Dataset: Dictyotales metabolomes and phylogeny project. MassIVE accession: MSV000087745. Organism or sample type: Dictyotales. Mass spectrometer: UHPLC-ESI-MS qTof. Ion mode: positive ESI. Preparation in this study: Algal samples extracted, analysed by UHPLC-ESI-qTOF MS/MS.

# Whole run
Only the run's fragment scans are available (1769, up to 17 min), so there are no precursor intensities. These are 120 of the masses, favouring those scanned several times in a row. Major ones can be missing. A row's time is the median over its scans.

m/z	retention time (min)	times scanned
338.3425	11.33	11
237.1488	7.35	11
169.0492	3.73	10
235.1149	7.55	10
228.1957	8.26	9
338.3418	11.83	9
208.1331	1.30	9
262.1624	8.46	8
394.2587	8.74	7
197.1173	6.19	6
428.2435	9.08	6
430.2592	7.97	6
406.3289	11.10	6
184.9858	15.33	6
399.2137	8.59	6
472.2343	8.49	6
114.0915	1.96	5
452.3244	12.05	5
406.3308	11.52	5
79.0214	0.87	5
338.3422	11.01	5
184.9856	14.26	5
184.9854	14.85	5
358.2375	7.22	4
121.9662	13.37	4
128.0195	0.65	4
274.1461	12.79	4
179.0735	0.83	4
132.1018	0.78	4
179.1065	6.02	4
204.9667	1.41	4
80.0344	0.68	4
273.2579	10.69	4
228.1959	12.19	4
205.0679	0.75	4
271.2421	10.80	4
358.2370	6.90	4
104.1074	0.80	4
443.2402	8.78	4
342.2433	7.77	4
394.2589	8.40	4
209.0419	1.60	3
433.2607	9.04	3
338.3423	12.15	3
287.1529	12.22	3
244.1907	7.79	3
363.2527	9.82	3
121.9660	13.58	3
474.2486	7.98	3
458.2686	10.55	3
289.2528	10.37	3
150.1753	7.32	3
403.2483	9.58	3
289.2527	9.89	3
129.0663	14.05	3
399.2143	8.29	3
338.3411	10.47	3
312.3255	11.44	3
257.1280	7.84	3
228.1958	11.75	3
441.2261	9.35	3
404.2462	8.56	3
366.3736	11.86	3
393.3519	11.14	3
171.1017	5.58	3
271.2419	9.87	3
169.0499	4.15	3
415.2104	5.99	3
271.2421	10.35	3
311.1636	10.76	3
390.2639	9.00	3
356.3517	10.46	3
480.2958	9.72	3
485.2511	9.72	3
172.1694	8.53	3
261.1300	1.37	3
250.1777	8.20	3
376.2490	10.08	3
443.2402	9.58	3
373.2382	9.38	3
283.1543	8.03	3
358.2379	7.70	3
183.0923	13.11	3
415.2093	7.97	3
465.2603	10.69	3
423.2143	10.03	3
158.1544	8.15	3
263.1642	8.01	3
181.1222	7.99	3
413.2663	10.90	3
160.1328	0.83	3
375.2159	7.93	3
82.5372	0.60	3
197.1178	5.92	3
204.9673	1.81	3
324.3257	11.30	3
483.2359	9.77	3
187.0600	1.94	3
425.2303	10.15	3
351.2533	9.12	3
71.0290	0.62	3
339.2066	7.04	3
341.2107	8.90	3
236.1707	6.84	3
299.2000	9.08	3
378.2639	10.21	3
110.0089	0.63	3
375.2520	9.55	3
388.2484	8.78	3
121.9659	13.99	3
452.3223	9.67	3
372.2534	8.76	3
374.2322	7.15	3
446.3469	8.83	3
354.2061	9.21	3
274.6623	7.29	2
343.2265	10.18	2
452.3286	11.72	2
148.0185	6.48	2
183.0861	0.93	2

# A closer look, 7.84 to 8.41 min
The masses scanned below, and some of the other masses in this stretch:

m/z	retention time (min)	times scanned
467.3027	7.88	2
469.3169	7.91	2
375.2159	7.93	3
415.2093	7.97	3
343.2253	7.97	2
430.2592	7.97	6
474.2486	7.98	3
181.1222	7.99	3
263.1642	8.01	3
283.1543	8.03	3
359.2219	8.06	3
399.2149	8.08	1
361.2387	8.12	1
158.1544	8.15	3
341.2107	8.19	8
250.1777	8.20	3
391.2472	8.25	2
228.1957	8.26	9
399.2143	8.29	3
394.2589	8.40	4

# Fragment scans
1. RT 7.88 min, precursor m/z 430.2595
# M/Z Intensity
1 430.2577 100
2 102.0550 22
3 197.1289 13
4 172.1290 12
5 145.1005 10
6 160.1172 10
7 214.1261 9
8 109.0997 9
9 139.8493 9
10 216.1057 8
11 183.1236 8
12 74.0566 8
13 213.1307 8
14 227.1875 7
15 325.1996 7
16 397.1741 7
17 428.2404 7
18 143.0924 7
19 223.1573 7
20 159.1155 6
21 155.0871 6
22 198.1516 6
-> Low-mass fragments fit 145.1005 C11H13+, 143.0924 C5H11N4O+, 102.0550 C4H8NO2+.

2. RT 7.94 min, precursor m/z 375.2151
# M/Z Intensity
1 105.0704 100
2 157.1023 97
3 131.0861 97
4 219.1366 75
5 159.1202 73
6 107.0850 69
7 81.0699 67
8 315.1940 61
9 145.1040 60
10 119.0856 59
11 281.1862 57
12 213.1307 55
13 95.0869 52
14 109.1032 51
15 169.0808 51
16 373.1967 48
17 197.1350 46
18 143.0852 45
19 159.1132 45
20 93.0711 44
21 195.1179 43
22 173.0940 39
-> Ion C22H31O5+, likely [M+H]+ of C22H30O5; structure open.

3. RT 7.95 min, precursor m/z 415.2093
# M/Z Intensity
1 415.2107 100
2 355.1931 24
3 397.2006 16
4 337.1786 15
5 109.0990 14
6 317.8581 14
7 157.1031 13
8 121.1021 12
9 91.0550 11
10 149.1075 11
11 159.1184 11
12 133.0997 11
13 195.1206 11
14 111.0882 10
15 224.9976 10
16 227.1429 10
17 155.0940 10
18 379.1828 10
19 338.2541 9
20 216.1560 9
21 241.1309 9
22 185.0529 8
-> Ion formula probably C22H32NaO6+.

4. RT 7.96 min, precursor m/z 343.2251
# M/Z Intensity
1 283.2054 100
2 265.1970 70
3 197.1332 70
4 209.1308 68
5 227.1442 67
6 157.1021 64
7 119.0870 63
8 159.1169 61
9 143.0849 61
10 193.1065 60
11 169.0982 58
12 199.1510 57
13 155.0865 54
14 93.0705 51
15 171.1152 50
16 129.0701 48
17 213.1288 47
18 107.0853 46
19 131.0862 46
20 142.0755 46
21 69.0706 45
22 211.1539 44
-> Ion formula C22H31O3+; adduct and structure open.

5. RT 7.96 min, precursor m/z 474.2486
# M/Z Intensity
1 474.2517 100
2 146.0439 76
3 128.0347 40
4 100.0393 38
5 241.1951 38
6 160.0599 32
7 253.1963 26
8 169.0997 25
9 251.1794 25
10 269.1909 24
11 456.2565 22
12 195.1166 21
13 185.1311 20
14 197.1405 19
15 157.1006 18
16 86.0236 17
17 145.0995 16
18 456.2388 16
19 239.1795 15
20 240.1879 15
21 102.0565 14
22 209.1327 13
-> Neutral losses: H2O to 456.2388. Low-mass fragments fit 157.1006 C12H13+, 128.0347 C5H6NO3+, 100.0393 C4H6NO2+, 86.0236 C3H4NO2+.

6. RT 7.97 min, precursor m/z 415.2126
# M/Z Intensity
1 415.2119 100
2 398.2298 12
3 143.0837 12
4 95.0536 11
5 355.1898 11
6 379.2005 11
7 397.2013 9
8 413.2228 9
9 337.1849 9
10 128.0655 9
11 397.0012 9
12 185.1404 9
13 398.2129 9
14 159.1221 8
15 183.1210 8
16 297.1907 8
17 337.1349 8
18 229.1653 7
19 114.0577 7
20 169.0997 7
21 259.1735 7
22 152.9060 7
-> Ion formula probably C24H31O6+. A better scan would help confirm this.

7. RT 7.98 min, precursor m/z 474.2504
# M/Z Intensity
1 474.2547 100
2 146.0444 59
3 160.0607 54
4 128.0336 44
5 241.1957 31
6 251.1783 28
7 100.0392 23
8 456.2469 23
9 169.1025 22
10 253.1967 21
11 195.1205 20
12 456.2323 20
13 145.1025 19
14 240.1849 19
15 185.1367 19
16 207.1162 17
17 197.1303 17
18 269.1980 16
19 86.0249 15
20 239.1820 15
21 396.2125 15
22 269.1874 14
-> Low-mass fragments fit 128.0336 C5H6NO3+, 100.0392 C4H6NO2+.

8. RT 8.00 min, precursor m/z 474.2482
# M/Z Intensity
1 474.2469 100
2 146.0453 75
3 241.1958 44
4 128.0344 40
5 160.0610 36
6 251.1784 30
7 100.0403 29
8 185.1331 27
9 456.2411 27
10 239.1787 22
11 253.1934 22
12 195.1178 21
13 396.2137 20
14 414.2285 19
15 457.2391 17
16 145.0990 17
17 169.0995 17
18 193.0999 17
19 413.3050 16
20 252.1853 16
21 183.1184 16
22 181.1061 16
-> Neutral losses: C2H4O2 to 414.2285. Low-mass fragments fit 128.0344 C5H6NO3+. Formula candidates: C21H41NNaO7S+ 0.43.

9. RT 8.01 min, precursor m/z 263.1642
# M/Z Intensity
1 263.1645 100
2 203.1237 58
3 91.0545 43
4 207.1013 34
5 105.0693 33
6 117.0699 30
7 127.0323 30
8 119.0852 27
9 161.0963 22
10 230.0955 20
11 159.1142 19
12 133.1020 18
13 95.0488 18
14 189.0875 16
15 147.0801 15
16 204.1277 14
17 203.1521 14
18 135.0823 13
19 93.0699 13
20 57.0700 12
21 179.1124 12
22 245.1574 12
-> Ion formula C16H23O3+; adduct and structure open.

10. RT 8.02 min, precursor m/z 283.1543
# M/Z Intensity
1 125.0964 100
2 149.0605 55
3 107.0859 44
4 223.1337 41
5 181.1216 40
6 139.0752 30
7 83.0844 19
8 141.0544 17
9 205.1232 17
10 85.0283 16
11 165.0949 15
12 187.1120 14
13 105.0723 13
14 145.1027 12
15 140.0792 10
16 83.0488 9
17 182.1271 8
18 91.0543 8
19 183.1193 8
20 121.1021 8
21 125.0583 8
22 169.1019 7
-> Ion C15H23O5+, likely [M+H]+ of C15H22O5; structure open. (p = 0.86).
Peaks: 83.0488 C5H7O+ | 85.0283 C4H5O2+ | 91.0543 C7H7+ | 107.0859 C8H11+ | 121.1021 C9H13+ | 125.0964 C8H13O+ | 139.0752 C8H11O2+ | 141.0544 C7H9O3+ | 149.0605 C9H9O2+ | 169.1019 C13H13+ | 181.1216 C11H17O2+ | 187.1120 C13H15O+ | 205.1232 C13H17O2+ (C2H6O3 lost) | 223.1337 C13H19O3+ (C2H4O2 lost)

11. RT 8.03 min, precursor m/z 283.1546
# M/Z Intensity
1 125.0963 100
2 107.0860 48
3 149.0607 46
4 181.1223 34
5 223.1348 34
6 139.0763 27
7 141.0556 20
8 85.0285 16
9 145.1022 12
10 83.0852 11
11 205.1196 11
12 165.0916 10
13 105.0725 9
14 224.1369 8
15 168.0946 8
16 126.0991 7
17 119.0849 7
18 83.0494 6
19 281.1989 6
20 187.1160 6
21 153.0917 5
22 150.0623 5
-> Ion formula probably C15H23O5+. A better scan would help confirm this. (p = 0.81).
Peaks: 83.0494 C5H7O+ | 83.0852 C6H11+ | 85.0285 C4H5O2+ | 107.0860 C8H11+ | 119.0849 C9H11+ | 125.0963 C8H13O+ | 149.0607 C9H9O2+ | 153.0917 C9H13O2+ | 165.0916 C10H13O2+ | 181.1223 C11H17O2+

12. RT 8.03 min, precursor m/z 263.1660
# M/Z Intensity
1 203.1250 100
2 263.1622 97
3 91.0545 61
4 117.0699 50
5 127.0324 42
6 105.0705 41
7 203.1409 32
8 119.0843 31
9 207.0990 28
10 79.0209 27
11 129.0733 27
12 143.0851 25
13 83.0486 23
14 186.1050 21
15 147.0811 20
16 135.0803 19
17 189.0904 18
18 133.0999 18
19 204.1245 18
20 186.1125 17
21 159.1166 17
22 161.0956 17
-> Low-mass fragments fit 117.0699 C9H9+, 105.0705 C8H9+, 91.0545 C7H7+. Possible markers: 91.0545 (benzyl or tropylium).

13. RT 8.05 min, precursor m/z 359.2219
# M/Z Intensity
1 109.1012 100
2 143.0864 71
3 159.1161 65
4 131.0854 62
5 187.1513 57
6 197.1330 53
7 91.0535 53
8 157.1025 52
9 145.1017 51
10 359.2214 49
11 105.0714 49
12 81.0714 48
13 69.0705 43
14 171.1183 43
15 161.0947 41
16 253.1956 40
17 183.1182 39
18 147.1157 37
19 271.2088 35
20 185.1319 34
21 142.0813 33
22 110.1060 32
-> Ion formula C22H31O4+; adduct and structure open.

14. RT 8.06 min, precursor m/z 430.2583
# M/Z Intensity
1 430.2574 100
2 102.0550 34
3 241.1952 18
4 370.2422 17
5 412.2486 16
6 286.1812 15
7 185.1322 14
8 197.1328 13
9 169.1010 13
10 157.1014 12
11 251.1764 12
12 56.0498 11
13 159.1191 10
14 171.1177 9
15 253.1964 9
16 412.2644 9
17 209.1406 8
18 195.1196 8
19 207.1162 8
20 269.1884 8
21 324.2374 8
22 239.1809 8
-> Ion formula probably C25H36NO5+. (p = 0.64).
Peaks: 56.0498 C3H6N+ | 102.0550 C4H8NO2+ | 157.1014 C12H13+ | 169.1010 C13H13+ | 171.1177 C13H15+ | 185.1322 C14H17+ | 197.1328 C15H17+ | 207.1162 C16H15+ | 209.1406 C12H19NO2+• | 241.1952 C18H25+ | 253.1964 C19H25+ | 286.1812 C18H24NO2+ | 412.2486 C25H34NO4+ (H2O lost) | 430.2574 C25H36NO5+ (precursor)

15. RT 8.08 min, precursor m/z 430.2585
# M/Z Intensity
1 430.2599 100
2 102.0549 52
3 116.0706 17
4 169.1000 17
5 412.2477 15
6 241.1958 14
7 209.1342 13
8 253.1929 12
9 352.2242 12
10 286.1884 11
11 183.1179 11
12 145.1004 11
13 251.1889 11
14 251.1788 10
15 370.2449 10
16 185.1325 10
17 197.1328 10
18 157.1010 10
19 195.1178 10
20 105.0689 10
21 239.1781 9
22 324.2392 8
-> Ion formula probably C25H36NO5+. (p = 0.64).
Peaks: 102.0549 C4H8NO2+ | 105.0689 C8H9+ | 116.0706 C5H10NO2+ | 145.1004 C11H13+ | 157.1010 C12H13+ | 185.1325 C14H17+ | 195.1178 C15H15+ | 197.1328 C15H17+ | 239.1781 C18H23+ | 241.1958 C18H25+ | 251.1788 C19H23+ | 251.1889 C15H25NO2+• | 352.2242 C20H32O5+• | 412.2477 C25H34NO4+ (H2O lost) | 430.2599 C25H36NO5+ (precursor)

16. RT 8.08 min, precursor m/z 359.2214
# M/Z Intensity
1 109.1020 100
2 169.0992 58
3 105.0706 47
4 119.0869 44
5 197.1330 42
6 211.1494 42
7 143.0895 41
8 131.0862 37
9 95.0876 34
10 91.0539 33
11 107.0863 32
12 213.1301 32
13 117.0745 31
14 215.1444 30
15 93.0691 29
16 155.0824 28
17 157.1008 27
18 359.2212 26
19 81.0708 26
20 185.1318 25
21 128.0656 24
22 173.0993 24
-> Ion formula C22H31O4+; adduct and structure open.

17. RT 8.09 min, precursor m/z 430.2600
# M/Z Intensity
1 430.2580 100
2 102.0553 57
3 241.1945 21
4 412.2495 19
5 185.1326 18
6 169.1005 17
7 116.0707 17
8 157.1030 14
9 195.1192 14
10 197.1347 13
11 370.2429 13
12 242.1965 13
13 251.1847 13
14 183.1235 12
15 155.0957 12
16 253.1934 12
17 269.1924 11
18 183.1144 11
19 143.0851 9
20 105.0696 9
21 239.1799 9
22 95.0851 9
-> Neutral losses: H2O to 412.2495. Low-mass fragments fit 169.1005 C13H13+, 143.0851 C11H11+, 116.0707 C5H10NO2+, 105.0696 C8H9+, 102.0553 C4H8NO2+, 95.0851 C7H11+.

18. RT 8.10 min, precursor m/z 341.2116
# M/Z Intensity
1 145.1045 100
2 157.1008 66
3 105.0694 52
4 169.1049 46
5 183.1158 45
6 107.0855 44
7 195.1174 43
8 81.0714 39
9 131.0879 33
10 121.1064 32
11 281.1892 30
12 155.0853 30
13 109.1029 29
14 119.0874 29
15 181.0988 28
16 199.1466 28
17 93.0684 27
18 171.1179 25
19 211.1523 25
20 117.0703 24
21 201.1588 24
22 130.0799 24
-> Ion formula C22H29O3+; adduct and structure open. Much of the strong signal is not assigned to this ion.

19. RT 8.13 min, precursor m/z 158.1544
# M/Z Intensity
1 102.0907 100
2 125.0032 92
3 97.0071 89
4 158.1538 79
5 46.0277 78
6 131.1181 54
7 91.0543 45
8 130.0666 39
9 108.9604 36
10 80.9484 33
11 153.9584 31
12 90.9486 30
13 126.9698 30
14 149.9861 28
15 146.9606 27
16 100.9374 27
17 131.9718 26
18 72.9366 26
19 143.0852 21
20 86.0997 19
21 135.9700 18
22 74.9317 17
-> Ion formula probably C9H20NO+. A better scan would help confirm this. Much of the strong signal is not assigned to this ion.

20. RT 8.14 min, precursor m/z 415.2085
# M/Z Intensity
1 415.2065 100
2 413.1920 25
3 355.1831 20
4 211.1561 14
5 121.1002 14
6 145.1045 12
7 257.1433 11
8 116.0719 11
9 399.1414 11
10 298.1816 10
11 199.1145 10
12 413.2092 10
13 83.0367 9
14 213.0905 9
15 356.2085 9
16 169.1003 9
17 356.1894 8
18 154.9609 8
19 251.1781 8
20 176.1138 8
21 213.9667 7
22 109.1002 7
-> Ion formula C22H32NaO6+; adduct and structure open.

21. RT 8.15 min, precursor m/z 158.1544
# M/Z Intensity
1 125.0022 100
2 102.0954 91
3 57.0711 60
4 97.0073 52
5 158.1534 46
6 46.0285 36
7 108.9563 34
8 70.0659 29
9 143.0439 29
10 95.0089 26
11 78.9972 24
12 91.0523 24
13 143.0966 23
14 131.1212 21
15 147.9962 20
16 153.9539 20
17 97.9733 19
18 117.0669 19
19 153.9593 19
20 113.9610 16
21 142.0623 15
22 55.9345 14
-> Ion formula C9H20NO+; adduct and structure open. A better scan would help confirm this. Much of the strong signal is not assigned to this ion.

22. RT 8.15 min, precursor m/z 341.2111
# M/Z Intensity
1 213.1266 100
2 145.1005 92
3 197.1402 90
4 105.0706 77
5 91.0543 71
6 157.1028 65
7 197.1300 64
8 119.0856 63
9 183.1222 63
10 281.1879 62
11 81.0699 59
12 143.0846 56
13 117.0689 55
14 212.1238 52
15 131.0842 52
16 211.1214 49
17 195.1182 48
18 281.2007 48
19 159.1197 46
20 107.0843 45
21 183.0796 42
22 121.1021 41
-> Ion formula C22H29O3+; adduct and structure open.

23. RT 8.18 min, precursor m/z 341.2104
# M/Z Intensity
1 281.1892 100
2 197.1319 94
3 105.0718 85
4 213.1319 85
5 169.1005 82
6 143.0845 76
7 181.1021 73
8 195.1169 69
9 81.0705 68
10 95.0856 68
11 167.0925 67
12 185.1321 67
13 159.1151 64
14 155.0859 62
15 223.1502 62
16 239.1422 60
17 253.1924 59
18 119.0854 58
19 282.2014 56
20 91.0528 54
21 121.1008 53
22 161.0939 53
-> Ion formula C22H29O3+; adduct and structure open.

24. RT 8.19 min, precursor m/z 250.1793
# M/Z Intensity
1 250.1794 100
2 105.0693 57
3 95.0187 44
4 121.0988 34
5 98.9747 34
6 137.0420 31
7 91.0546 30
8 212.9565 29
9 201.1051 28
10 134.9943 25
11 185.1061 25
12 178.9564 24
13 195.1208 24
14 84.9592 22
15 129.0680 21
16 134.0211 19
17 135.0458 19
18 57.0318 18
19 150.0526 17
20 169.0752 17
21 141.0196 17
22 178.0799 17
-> Ion formula probably C15H24NO2+. Much of the strong signal is not assigned to this ion.

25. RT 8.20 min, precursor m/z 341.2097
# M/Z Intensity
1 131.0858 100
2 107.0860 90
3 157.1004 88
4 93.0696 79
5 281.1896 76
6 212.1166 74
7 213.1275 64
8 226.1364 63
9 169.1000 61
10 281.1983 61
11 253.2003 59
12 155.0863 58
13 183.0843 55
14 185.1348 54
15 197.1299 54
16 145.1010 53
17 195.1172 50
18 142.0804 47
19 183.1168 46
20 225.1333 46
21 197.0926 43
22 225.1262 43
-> Ion C22H29O3+, likely [M+H]+ of C22H28O3; structure open. (p = 0.73).
Peaks: 93.0696 C7H9+ | 107.0860 C8H11+ | 131.0858 C10H11+ | 145.1010 C11H13+ | 155.0863 C12H11+ | 157.1004 C12H13+ | 183.1168 C14H15+ | 195.1172 C15H15+ | 213.1275 C15H17O+ | 225.1262 C16H17O+ | 226.1364 C16H18O+• | 281.1896 C20H25O+ (C2H4O2 lost)

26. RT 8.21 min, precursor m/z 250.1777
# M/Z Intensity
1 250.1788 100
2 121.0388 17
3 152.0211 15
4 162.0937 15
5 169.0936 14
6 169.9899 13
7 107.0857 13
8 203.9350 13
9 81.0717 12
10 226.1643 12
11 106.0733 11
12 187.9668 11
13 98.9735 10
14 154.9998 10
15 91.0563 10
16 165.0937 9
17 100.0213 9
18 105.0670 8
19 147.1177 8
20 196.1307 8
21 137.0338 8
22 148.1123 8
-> Ion formula C13H25NNaO2+; adduct and structure open. This ion alone may not settle the call. Much of the strong signal is not assigned to this ion.

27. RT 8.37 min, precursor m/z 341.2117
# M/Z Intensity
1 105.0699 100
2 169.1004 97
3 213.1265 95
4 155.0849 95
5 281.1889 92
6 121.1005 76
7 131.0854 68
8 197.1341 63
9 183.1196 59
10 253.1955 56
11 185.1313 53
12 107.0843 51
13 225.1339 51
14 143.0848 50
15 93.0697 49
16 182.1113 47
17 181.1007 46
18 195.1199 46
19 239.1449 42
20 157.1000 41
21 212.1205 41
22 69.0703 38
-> Ion formula C22H29O3+; adduct and structure open. (p = 0.98).
Peaks: 69.0703 C5H9+ | 93.0697 C7H9+ | 105.0699 C8H9+ | 121.1005 C9H13+ | 131.0854 C10H11+ | 143.0848 C11H11+ | 155.0849 C12H11+ | 169.1004 C13H13+ | 181.1007 C14H13+ | 212.1205 C15H16O+• | 213.1265 C15H17O+ | 253.1955 C19H25+ (C3H4O3 lost) | 281.1889 C20H25O+ (C2H4O2 lost)

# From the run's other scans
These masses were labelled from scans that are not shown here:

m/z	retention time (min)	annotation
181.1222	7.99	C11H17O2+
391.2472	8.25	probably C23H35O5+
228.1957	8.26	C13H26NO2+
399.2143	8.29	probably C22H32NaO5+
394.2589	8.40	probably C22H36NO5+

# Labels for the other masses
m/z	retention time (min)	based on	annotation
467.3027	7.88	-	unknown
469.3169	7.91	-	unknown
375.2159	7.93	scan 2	probably C22H30O5 [M+H]+
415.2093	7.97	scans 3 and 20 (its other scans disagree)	tentatively C22H32NaO6+
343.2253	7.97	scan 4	probably C22H31O3+
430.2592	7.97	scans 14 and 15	tentatively C25H36NO5+
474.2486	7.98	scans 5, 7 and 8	unknown
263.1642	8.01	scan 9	probably C16H23O3+
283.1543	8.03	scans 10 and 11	probably C15H22O5 [M+H]+
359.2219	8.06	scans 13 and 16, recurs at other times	probably C22H31O4+ (perhaps background, or a peak's tail)
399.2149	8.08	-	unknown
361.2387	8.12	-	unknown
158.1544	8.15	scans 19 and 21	tentatively C9H20NO+ (the spectrum may be mixed)
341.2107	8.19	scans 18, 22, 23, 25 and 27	probably C22H28O3 [M+H]+
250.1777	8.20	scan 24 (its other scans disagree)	tentatively C15H24NO2+ (the spectrum may be mixed)